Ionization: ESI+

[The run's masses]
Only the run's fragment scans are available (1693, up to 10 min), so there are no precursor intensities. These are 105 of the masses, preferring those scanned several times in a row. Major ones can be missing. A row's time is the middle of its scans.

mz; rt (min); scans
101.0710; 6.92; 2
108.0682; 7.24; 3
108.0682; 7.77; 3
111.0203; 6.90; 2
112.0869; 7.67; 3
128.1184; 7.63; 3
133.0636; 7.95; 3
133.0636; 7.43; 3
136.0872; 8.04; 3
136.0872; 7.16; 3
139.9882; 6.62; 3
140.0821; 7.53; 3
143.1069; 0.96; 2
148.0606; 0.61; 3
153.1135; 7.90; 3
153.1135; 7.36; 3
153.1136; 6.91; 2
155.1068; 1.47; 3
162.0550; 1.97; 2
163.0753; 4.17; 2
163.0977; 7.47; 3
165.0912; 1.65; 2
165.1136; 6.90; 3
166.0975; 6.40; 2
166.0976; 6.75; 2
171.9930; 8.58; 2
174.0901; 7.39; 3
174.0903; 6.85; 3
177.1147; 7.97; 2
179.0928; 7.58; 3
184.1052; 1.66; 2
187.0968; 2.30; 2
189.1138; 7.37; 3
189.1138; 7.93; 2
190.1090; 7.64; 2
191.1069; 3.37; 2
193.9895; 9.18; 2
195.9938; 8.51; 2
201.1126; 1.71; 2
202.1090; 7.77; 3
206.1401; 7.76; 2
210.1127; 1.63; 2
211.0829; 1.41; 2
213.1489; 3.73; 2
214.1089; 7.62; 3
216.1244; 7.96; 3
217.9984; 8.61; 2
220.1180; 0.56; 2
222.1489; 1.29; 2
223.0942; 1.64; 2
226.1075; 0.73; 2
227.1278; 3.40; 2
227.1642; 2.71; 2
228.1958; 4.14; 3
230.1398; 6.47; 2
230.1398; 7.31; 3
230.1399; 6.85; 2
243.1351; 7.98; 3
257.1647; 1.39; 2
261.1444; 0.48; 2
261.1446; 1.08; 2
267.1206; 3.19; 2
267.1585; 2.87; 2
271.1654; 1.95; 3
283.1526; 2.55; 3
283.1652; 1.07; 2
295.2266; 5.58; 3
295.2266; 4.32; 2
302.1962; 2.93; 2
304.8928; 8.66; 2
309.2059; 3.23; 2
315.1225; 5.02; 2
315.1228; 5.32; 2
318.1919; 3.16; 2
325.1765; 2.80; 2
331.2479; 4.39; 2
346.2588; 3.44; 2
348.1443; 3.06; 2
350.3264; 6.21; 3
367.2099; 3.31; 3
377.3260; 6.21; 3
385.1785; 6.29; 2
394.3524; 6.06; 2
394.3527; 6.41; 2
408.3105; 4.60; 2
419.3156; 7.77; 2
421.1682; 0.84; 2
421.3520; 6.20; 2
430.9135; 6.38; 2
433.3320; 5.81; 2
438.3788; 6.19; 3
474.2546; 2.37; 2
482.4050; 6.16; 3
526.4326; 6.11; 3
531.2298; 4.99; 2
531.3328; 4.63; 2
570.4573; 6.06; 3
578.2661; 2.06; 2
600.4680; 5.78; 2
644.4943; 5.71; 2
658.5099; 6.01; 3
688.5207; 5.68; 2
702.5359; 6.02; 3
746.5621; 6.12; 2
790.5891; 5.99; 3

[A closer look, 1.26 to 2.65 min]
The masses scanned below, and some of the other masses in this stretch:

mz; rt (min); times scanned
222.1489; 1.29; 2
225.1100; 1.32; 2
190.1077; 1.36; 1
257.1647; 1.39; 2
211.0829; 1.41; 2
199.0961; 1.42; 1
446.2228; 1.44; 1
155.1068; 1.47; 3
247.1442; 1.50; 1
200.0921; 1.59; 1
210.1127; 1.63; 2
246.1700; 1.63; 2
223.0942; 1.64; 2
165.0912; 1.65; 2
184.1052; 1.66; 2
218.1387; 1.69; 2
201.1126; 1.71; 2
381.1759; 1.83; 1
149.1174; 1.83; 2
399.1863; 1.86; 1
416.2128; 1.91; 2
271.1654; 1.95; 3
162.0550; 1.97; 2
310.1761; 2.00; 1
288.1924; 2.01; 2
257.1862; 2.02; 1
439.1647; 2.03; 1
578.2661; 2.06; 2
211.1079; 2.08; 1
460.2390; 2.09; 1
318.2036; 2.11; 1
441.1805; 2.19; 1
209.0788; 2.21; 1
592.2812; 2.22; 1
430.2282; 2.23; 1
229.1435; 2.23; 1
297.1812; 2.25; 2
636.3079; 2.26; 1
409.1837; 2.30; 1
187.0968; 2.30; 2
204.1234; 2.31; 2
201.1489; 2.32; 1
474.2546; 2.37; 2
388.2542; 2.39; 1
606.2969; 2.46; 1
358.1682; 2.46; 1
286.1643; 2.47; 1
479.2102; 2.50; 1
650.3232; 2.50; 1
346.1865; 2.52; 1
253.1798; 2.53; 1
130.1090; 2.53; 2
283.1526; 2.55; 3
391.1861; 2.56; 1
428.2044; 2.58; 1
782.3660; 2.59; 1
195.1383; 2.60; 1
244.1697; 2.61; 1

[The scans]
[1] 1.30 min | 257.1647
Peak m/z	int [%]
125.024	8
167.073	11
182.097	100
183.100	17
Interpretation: Ion C16H21N2O+, likely [M+H]+ of C16H20N2O; structure open. (p = 0.95).
Assigned peaks:
- 182.097 = C13H12N+ loss of C3H9NO
- 167.073 = C12H9N+•
Chance of each structure for C16H20N2O [M+H]+:
- N-methyl-2-(1-phenyl-1-pyridin-2-ylethoxy)ethanamine, CNCCOC(C)(c1ccccc1)c1ccccn1 51%
- CC(OCCCN)(c1ccccc1)c1ccccn1 (in silico) 3%
- not listed 46%

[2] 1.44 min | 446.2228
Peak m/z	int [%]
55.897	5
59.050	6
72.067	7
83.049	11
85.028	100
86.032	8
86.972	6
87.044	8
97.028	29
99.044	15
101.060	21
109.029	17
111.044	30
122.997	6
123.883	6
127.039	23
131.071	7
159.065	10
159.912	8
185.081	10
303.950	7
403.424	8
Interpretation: Candidate ion formulas, none certain: C17H36NO12+, score 0.75. If right, neutral C17H32O12, [M+NH4]+. Assuming C17H36NO12+: fragment formulas: 185.081 C9H13O4+, 159.065 C7H11O4+, 131.071 C6H11O3+, 127.039 C6H7O3+, 111.044 C6H7O2+, 109.029 C6H5O2+, 101.060 C5H9O2+, 99.044 C5H7O2+, 97.028 C5H5O2+, 87.044 C4H7O2+, 85.028 C4H5O2+, 83.049 C5H7O+, 59.050 C3H7O+. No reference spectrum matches.

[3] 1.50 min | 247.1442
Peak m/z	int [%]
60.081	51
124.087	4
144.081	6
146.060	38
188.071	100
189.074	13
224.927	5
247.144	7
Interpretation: Neutral formula C14H18N2O2 ([M+H]+); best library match Hypaphorine, SMILES C[N+](C)(C)C(Cc1c[nH]c2ccccc12)C(=O)[O-].
Assigned peaks:
- 247.144 = C14H19N2O2+ (precursor)
- 188.071 = C11H10NO2+ loss of C3H9N
- 146.060 = C9H8NO+
- 144.081 = C10H10N+
- 60.081 = C3H10N+ protonated trimethylamine

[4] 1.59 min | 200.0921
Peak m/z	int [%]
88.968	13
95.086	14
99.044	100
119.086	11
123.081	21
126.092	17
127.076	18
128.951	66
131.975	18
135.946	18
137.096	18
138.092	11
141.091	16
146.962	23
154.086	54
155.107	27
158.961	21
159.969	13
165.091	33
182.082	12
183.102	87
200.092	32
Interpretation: Best ion formula, uncertain: C9H14NO4+. Possibly formed in the source.

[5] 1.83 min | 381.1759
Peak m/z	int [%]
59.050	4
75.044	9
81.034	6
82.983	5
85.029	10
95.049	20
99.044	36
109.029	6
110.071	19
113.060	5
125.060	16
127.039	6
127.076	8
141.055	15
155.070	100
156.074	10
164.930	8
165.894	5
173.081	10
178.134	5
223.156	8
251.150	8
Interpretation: Ion formula C16H29O10+; adduct and structure open. (p = 0.98).
Assigned peaks:
- 251.150 = C11H23O6+
- 173.081 = C8H13O4+
- 155.070 = C8H11O3+
- 141.055 = C7H9O3+
- 127.076 = C7H11O2+
- 127.039 = C6H7O3+
- 125.060 = C7H9O2+
- 113.060 = C6H9O2+
- 109.029 = C6H5O2+
- 99.044 = C5H7O2+
- 95.049 = C6H7O+
- 85.029 = C4H5O2+
- 81.034 = C5H5O+
- 75.044 = C3H7O2+
- 59.050 = C3H7O+

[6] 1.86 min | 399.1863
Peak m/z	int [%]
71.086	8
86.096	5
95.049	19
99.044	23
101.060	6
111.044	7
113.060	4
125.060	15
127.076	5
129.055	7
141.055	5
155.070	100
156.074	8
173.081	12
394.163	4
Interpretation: Ion formula C16H31O11+; adduct and structure open. Another ion of the same compound would help confirm this. (p = 0.96).
Assigned peaks:
- 173.081 = C8H13O4+
- 155.070 = C8H11O3+
- 141.055 = C7H9O3+
- 129.055 = C6H9O3+
- 127.076 = C7H11O2+
- 125.060 = C7H9O2+
- 113.060 = C6H9O2+
- 111.044 = C6H7O2+
- 101.060 = C5H9O2+
- 99.044 = C5H7O2+
- 95.049 = C6H7O+
- 71.086 = C5H11+

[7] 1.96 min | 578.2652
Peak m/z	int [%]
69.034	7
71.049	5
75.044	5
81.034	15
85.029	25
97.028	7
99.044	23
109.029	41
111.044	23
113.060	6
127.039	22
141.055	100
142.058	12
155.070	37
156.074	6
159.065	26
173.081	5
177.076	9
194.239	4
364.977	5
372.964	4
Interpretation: Ion C22H44NO16+, likely [M+NH4]+ of C22H40O16; structure open. (p = 0.95).
Assigned peaks:
- 177.076 = C7H13O5+
- 173.081 = C8H13O4+
- 159.065 = C7H11O4+
- 155.070 = C8H11O3+
- 141.055 = C7H9O3+
- 127.039 = C6H7O3+
- 113.060 = C6H9O2+
- 111.044 = C6H7O2+
- 109.029 = C6H5O2+
- 99.044 = C5H7O2+
- 97.028 = C5H5O2+
- 85.029 = C4H5O2+
- 81.034 = C5H5O+
- 75.044 = C3H7O2+
- 71.049 = C4H7O+
- 69.034 = C4H5O+
Chance of each structure for C22H40O16 [M+NH4]+:
- OCC1OC(COCC2C(CO)OC(COCC3C(CO)OC(O)C(O)C3O)C(O)C2O)C(O)C(O)C1O 15%
- not listed 85%

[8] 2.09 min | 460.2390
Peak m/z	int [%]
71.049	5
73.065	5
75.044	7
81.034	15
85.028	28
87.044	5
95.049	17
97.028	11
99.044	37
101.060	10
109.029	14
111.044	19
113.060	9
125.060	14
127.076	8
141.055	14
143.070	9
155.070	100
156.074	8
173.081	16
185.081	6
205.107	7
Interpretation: Ion C18H38NO12+, likely [M+NH4]+ of C18H34O12; structure open. (p = 0.91).
Assigned peaks:
- 205.107 = C9H17O5+
- 185.081 = C9H13O4+
- 173.081 = C8H13O4+
- 155.070 = C8H11O3+
- 143.070 = C7H11O3+
- 141.055 = C7H9O3+
- 127.076 = C7H11O2+
- 125.060 = C7H9O2+
- 113.060 = C6H9O2+
- 111.044 = C6H7O2+
- 109.029 = C6H5O2+
- 101.060 = C5H9O2+
- 99.044 = C5H7O2+
- 97.028 = C5H5O2+
- 95.049 = C6H7O+
- 87.044 = C4H7O2+
- 85.028 = C4H5O2+
- 81.034 = C5H5O+
- 75.044 = C3H7O2+
- 73.065 = C4H9O+
- 71.049 = C4H7O+

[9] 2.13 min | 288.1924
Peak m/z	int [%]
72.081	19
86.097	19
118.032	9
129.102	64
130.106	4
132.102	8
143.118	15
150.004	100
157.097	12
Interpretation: Ion C13H26N3O4+, likely [M+H]+ of C13H25N3O4; structure open. A better scan would help confirm this. (p = 0.74).
Assigned peaks:
- 157.097 = C7H13N2O2+
- 143.118 = C7H15N2O+
- 132.102 = C6H14NO2+
- 129.102 = C6H13N2O+
- 86.097 = C5H12N+
- 72.081 = C4H10N+

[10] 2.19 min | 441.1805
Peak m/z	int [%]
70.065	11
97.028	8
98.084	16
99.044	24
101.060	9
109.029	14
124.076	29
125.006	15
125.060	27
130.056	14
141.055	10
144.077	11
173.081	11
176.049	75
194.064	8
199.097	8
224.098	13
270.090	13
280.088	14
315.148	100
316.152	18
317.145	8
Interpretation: Small ions: 173.081 C8H13O4+, 144.077 C5H10N3O2+, 141.055 C7H9O3+, 125.060 C7H9O2+, 124.076 C7H10NO+, 109.029 C6H5O2+, 101.060 C5H9O2+, 99.044 C5H7O2+, 97.028 C5H5O2+, 70.065 C4H8N+. Candidate ion formulas, none certain: C19H29N4O6S+, score 0.30. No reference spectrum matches.

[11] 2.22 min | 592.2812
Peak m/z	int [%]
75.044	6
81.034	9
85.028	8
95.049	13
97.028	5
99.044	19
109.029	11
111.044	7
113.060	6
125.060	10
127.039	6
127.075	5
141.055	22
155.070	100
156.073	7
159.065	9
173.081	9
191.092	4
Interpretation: Ion C23H46NO16+, likely [M+NH4]+ of C23H42O16; structure open. (p = 0.97).
Assigned peaks:
- 191.092 = C8H15O5+
- 173.081 = C8H13O4+
- 159.065 = C7H11O4+
- 155.070 = C8H11O3+
- 141.055 = C7H9O3+
- 127.075 = C7H11O2+
- 127.039 = C6H7O3+
- 125.060 = C7H9O2+
- 113.060 = C6H9O2+
- 111.044 = C6H7O2+
- 109.029 = C6H5O2+
- 99.044 = C5H7O2+
- 97.028 = C5H5O2+
- 95.049 = C6H7O+
- 85.028 = C4H5O2+
- 81.034 = C5H5O+
- 75.044 = C3H7O2+

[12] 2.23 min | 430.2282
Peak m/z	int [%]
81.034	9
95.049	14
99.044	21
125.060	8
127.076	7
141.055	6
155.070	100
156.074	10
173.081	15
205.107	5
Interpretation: Ion C17H36NO11+, likely [M+NH4]+ of C17H32O11; structure open. (p = 0.94). Class: Organooxygen compounds.
Assigned peaks:
- 205.107 = C9H17O5+
- 173.081 = C8H13O4+
- 155.070 = C8H11O3+
- 141.055 = C7H9O3+
- 127.076 = C7H11O2+
- 125.060 = C7H9O2+
- 99.044 = C5H7O2+
- 95.049 = C6H7O+
- 81.034 = C5H5O+

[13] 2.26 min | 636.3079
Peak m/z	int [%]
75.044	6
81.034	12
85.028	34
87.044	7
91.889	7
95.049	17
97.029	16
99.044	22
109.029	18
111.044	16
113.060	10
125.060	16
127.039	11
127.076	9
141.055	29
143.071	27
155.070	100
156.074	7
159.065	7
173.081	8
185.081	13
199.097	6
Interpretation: Small ions: 173.081 C8H13O4+, 155.070 C8H11O3+, 143.071 C7H11O3+, 141.055 C7H9O3+, 127.076 C7H11O2+, 127.039 C6H7O3+, 125.060 C7H9O2+, 113.060 C6H9O2+, 111.044 C6H7O2+, 109.029 C6H5O2+, 99.044 C5H7O2+, 97.029 C5H5O2+, 95.049 C6H7O+, 87.044 C4H7O2+, 85.028 C4H5O2+, 81.034 C5H5O+, 75.044 C3H7O2+. Candidate ion formulas, none certain: C25H50NO17+, score 0.50. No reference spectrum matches.

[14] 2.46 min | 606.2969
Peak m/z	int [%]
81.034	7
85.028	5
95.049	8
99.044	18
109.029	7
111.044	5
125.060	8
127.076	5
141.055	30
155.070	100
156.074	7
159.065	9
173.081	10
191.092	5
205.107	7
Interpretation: Ion C24H48NO16+, likely [M+NH4]+ of C24H44O16; structure open. (p = 0.95).
Assigned peaks:
- 205.107 = C9H17O5+
- 191.092 = C8H15O5+
- 173.081 = C8H13O4+
- 159.065 = C7H11O4+
- 155.070 = C8H11O3+
- 141.055 = C7H9O3+
- 127.076 = C7H11O2+
- 125.060 = C7H9O2+
- 111.044 = C6H7O2+
- 109.029 = C6H5O2+
- 99.044 = C5H7O2+
- 95.049 = C6H7O+
- 85.028 = C4H5O2+
- 81.034 = C5H5O+
Chance of each structure for C24H44O16 [M+NH4]+:
- COCC1OC(OC2C(COC)OC(OC3C(COC)OC(O)C(OC)C3O)C(OC)C2O)C(OC)C(O)C1O 44%
- COC1C(O)OC(CO)C(OC2OC(CO)C(OC3OC(CO)C(O)C(OC)C3OC)C(OC)C2OC)C1OC 8%
- COCC1OC(OC2C(COC)OC(OC3C(COC)OC(O)C(O)C3OC)C(O)C2OC)C(O)C(OC)C1O 6%
- not listed 42%

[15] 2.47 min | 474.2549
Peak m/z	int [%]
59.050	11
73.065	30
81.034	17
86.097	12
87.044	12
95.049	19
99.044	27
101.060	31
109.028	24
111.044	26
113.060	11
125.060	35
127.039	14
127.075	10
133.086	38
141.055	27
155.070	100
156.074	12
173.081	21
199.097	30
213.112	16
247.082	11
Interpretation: Best ion formula, uncertain: C19H40NO12+. The call may need more than this one scan. (p = 0.53).
Assigned peaks:
- 247.082 = C10H15O7+
- 213.112 = C11H17O4+
- 199.097 = C10H15O4+
- 173.081 = C8H13O4+
- 155.070 = C8H11O3+
- 141.055 = C7H9O3+
- 133.086 = C6H13O3+
- 127.075 = C7H11O2+
- 127.039 = C6H7O3+
- 125.060 = C7H9O2+
- 113.060 = C6H9O2+
- 111.044 = C6H7O2+
- 109.028 = C6H5O2+
- 101.060 = C5H9O2+
- 99.044 = C5H7O2+
- 95.049 = C6H7O+
- 87.044 = C4H7O2+
- 81.034 = C5H5O+
- 73.065 = C4H9O+
- 59.050 = C3H7O+
Chance of each structure for C19H36O12 [M+NH4]+:
- O=C(CC(=O)OCCOCCOCCOCCO)OCCOCCOCCOCCO 12%
- O=C(CCC(O)C(=O)OCCOCCOCCOCCO)OCCOCCOCCO (in silico) 3%
- not listed 85%

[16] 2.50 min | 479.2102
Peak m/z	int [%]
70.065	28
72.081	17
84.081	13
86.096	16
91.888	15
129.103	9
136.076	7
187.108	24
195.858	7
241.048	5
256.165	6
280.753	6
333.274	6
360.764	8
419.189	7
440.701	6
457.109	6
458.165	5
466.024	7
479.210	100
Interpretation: Precursor loses C2H4O2 to 419.189. Small ions: 136.076 C8H10NO+, 129.103 C6H13N2O+, 86.096 C5H12N+, 84.081 C5H10N+, 72.081 C4H10N+, 70.065 C4H8N+. Possible markers: 136.076 (tyrosine immonium), 86.096 (leucine or isoleucine immonium), 84.081 (lysine or pipecolate immonium). No confident formula. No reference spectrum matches.

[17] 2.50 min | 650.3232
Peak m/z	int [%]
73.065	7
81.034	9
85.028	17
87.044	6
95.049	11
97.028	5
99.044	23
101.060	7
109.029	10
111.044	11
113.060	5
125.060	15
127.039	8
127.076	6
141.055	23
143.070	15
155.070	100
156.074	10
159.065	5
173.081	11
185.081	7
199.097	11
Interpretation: Candidate ion formulas, none certain: C26H52NO17+, score 0.64. If right, neutral C26H48O17, [M+NH4]+. Assuming C26H52NO17+: assigned product ions: 199.097 C10H15O4+, 185.081 C9H13O4+, 173.081 C8H13O4+, 159.065 C7H11O4+, 155.070 C8H11O3+, 143.070 C7H11O3+, 141.055 C7H9O3+, 127.076 C7H11O2+, 127.039 C6H7O3+, 125.060 C7H9O2+, 113.060 C6H9O2+, 111.044 C6H7O2+, 109.029 C6H5O2+, 101.060 C5H9O2+, 99.044 C5H7O2+, 97.028 C5H5O2+, 95.049 C6H7O+, 87.044 C4H7O2+, 85.028 C4H5O2+, 81.034 C5H5O+, 73.065 C4H9O+. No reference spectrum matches.

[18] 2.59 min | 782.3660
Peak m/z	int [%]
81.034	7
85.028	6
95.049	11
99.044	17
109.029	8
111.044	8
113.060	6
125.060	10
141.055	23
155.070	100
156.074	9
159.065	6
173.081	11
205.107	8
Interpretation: Small ions: 173.081 C8H13O4+, 159.065 C7H11O4+, 155.070 C8H11O3+, 141.055 C7H9O3+, 125.060 C7H9O2+, 113.060 C6H9O2+, 111.044 C6H7O2+, 109.029 C6H5O2+, 99.044 C5H7O2+, 95.049 C6H7O+, 85.028 C4H5O2+, 81.034 C5H5O+. No confident formula. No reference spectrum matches.

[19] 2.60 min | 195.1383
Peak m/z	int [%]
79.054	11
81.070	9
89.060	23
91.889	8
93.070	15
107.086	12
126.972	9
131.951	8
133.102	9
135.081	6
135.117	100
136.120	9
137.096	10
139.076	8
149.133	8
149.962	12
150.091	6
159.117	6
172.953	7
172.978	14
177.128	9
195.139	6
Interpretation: Ion C12H19O2+, likely [M+H]+ of C12H18O2; structure open. (p = 0.73).
Assigned peaks:
- 195.139 = C12H19O2+ (precursor)
- 177.128 = C12H17O+ loss of H2O
- 159.117 = C12H15+ loss of 2 H2O
- 149.133 = C11H17+ loss of CH2O2
- 139.076 = C8H11O2+ loss of C4H8
- 137.096 = C9H13O+ loss of C3H6O
- 135.117 = C10H15+ loss of C2H4O2
- 135.081 = C9H11O+ loss of C3H8O
- 133.102 = C10H13+ loss of C2H6O2
- 107.086 = C8H11+ loss of C4H8O2
- 93.070 = C7H9+
- 81.070 = C6H9+
- 79.054 = C6H7+

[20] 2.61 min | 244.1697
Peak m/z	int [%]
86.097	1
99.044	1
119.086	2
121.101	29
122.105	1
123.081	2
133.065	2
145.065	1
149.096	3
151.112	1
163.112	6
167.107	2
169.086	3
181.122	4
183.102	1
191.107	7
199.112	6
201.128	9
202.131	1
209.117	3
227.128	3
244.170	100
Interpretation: Ion formula C16H22NO+; adduct and structure open. (p = 1.00).
Assigned peaks:
- 244.170 = C16H22NO+ (precursor)
- 201.128 = C14H17O+ loss of C2H5N
- 199.112 = C14H15O+ loss of C2H7N
- 163.112 = C11H15O+ loss of C5H7N
- 151.112 = C10H15O+ loss of C6H7N
- 149.096 = C10H13O+ loss of C6H9N
- 145.065 = C10H9O+ loss of C6H13N
- 133.065 = C9H9O+
- 123.081 = C8H11O+
- 121.101 = C9H13+
- 119.086 = C9H11+
- 86.097 = C5H12N+

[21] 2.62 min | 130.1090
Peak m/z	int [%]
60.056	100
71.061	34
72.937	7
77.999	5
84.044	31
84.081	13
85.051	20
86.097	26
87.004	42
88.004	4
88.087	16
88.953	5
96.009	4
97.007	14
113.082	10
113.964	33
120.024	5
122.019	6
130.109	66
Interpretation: Ion C4H12N5+, likely [M+H]+ of C4H11N5; structure open. (p = 0.98).
Assigned peaks:
- 130.109 = C4H12N5+ (precursor)
- 113.082 = C4H9N4+ loss of NH3
- 88.087 = C3H10N3+ loss of CH2N2
- 71.061 = C3H7N2+ loss of CH5N3

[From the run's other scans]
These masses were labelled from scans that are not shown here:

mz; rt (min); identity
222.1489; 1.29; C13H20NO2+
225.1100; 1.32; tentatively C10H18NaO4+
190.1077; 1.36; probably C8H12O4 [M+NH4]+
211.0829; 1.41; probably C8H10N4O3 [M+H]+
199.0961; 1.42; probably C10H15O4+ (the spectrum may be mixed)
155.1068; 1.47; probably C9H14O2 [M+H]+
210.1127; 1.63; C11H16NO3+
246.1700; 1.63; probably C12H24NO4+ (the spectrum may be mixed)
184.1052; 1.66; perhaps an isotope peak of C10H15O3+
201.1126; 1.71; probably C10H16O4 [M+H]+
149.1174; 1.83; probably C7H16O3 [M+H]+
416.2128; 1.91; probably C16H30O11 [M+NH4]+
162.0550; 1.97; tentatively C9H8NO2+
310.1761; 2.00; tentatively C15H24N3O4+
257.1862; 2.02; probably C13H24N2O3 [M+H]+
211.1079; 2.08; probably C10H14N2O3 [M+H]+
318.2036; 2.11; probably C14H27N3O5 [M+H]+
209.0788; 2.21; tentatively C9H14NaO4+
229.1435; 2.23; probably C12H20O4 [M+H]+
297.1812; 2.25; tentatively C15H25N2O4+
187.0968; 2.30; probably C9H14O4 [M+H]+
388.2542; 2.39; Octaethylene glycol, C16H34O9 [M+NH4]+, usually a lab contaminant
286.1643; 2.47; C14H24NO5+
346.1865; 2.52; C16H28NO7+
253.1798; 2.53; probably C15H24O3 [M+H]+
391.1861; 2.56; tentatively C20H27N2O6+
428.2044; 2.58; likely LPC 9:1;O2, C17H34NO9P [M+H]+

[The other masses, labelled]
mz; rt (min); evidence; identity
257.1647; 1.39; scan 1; probably C16H20N2O [M+H]+
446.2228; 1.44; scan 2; unassigned
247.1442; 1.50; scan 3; putatively Hypaphorine, C14H18N2O2 [M+H]+
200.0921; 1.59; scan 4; tentatively C9H14NO4+
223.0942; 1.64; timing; probably [M+Na]+ of the molecule that gives 201.1126 (C10H16O4)
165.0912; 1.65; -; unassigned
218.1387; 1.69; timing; probably [M+NH4]+ of the molecule that gives 201.1126 (C10H16O4)
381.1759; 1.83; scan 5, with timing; probably [M+H-H2O]+ of the molecule that gives 416.2128 (C16H30O11)
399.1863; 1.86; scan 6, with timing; probably [M+H]+ of the molecule that gives 416.2128 (C16H30O11)
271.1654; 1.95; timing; probably [M+H-NH3]+ of the molecule that gives 288.1924 (C13H25N3O4)
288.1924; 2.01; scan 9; probably C13H25N3O4 [M+H]+
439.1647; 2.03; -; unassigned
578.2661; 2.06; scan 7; probably C22H40O16 [M+NH4]+
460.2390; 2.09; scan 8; probably C18H34O12 [M+NH4]+
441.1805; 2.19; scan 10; unassigned
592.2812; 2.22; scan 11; probably C23H42O16 [M+NH4]+
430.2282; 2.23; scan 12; probably C17H32O11 [M+NH4]+
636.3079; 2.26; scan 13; unassigned
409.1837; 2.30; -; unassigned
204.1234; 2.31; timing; probably [M+NH4]+ of the molecule that gives 187.0968 (C9H14O4)
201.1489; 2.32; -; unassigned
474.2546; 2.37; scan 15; tentatively C19H40NO12+
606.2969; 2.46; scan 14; probably C24H44O16 [M+NH4]+
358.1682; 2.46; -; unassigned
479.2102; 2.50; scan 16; unassigned
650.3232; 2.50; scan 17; unassigned
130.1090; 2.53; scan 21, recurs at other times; probably C4H11N5 [M+H]+ (perhaps background, or a peak's tail)
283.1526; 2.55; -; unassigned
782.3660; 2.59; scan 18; unassigned
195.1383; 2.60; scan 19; probably C12H18O2 [M+H]+
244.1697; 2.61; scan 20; C16H22NO+

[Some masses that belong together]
- At 1.71 min, 3 masses probably come from one molecule, C10H16O4: 201.1126 [M+H]+, 223.0942 [M+Na]+ and 218.1387 [M+NH4]+.
- At 1.91 min, 3 masses probably come from one molecule, C16H30O11: 416.2128 [M+NH4]+, 399.1863 [M+H]+ and 381.1759 [M+H-H2O]+.
- At 2.01 min, 2 masses probably come from one molecule, C13H25N3O4: 288.1924 [M+H]+ and 271.1654 [M+H-NH3]+.
- At 2.30 min, 2 masses probably come from one molecule, C9H14O4: 187.0968 [M+H]+ and 204.1234 [M+NH4]+.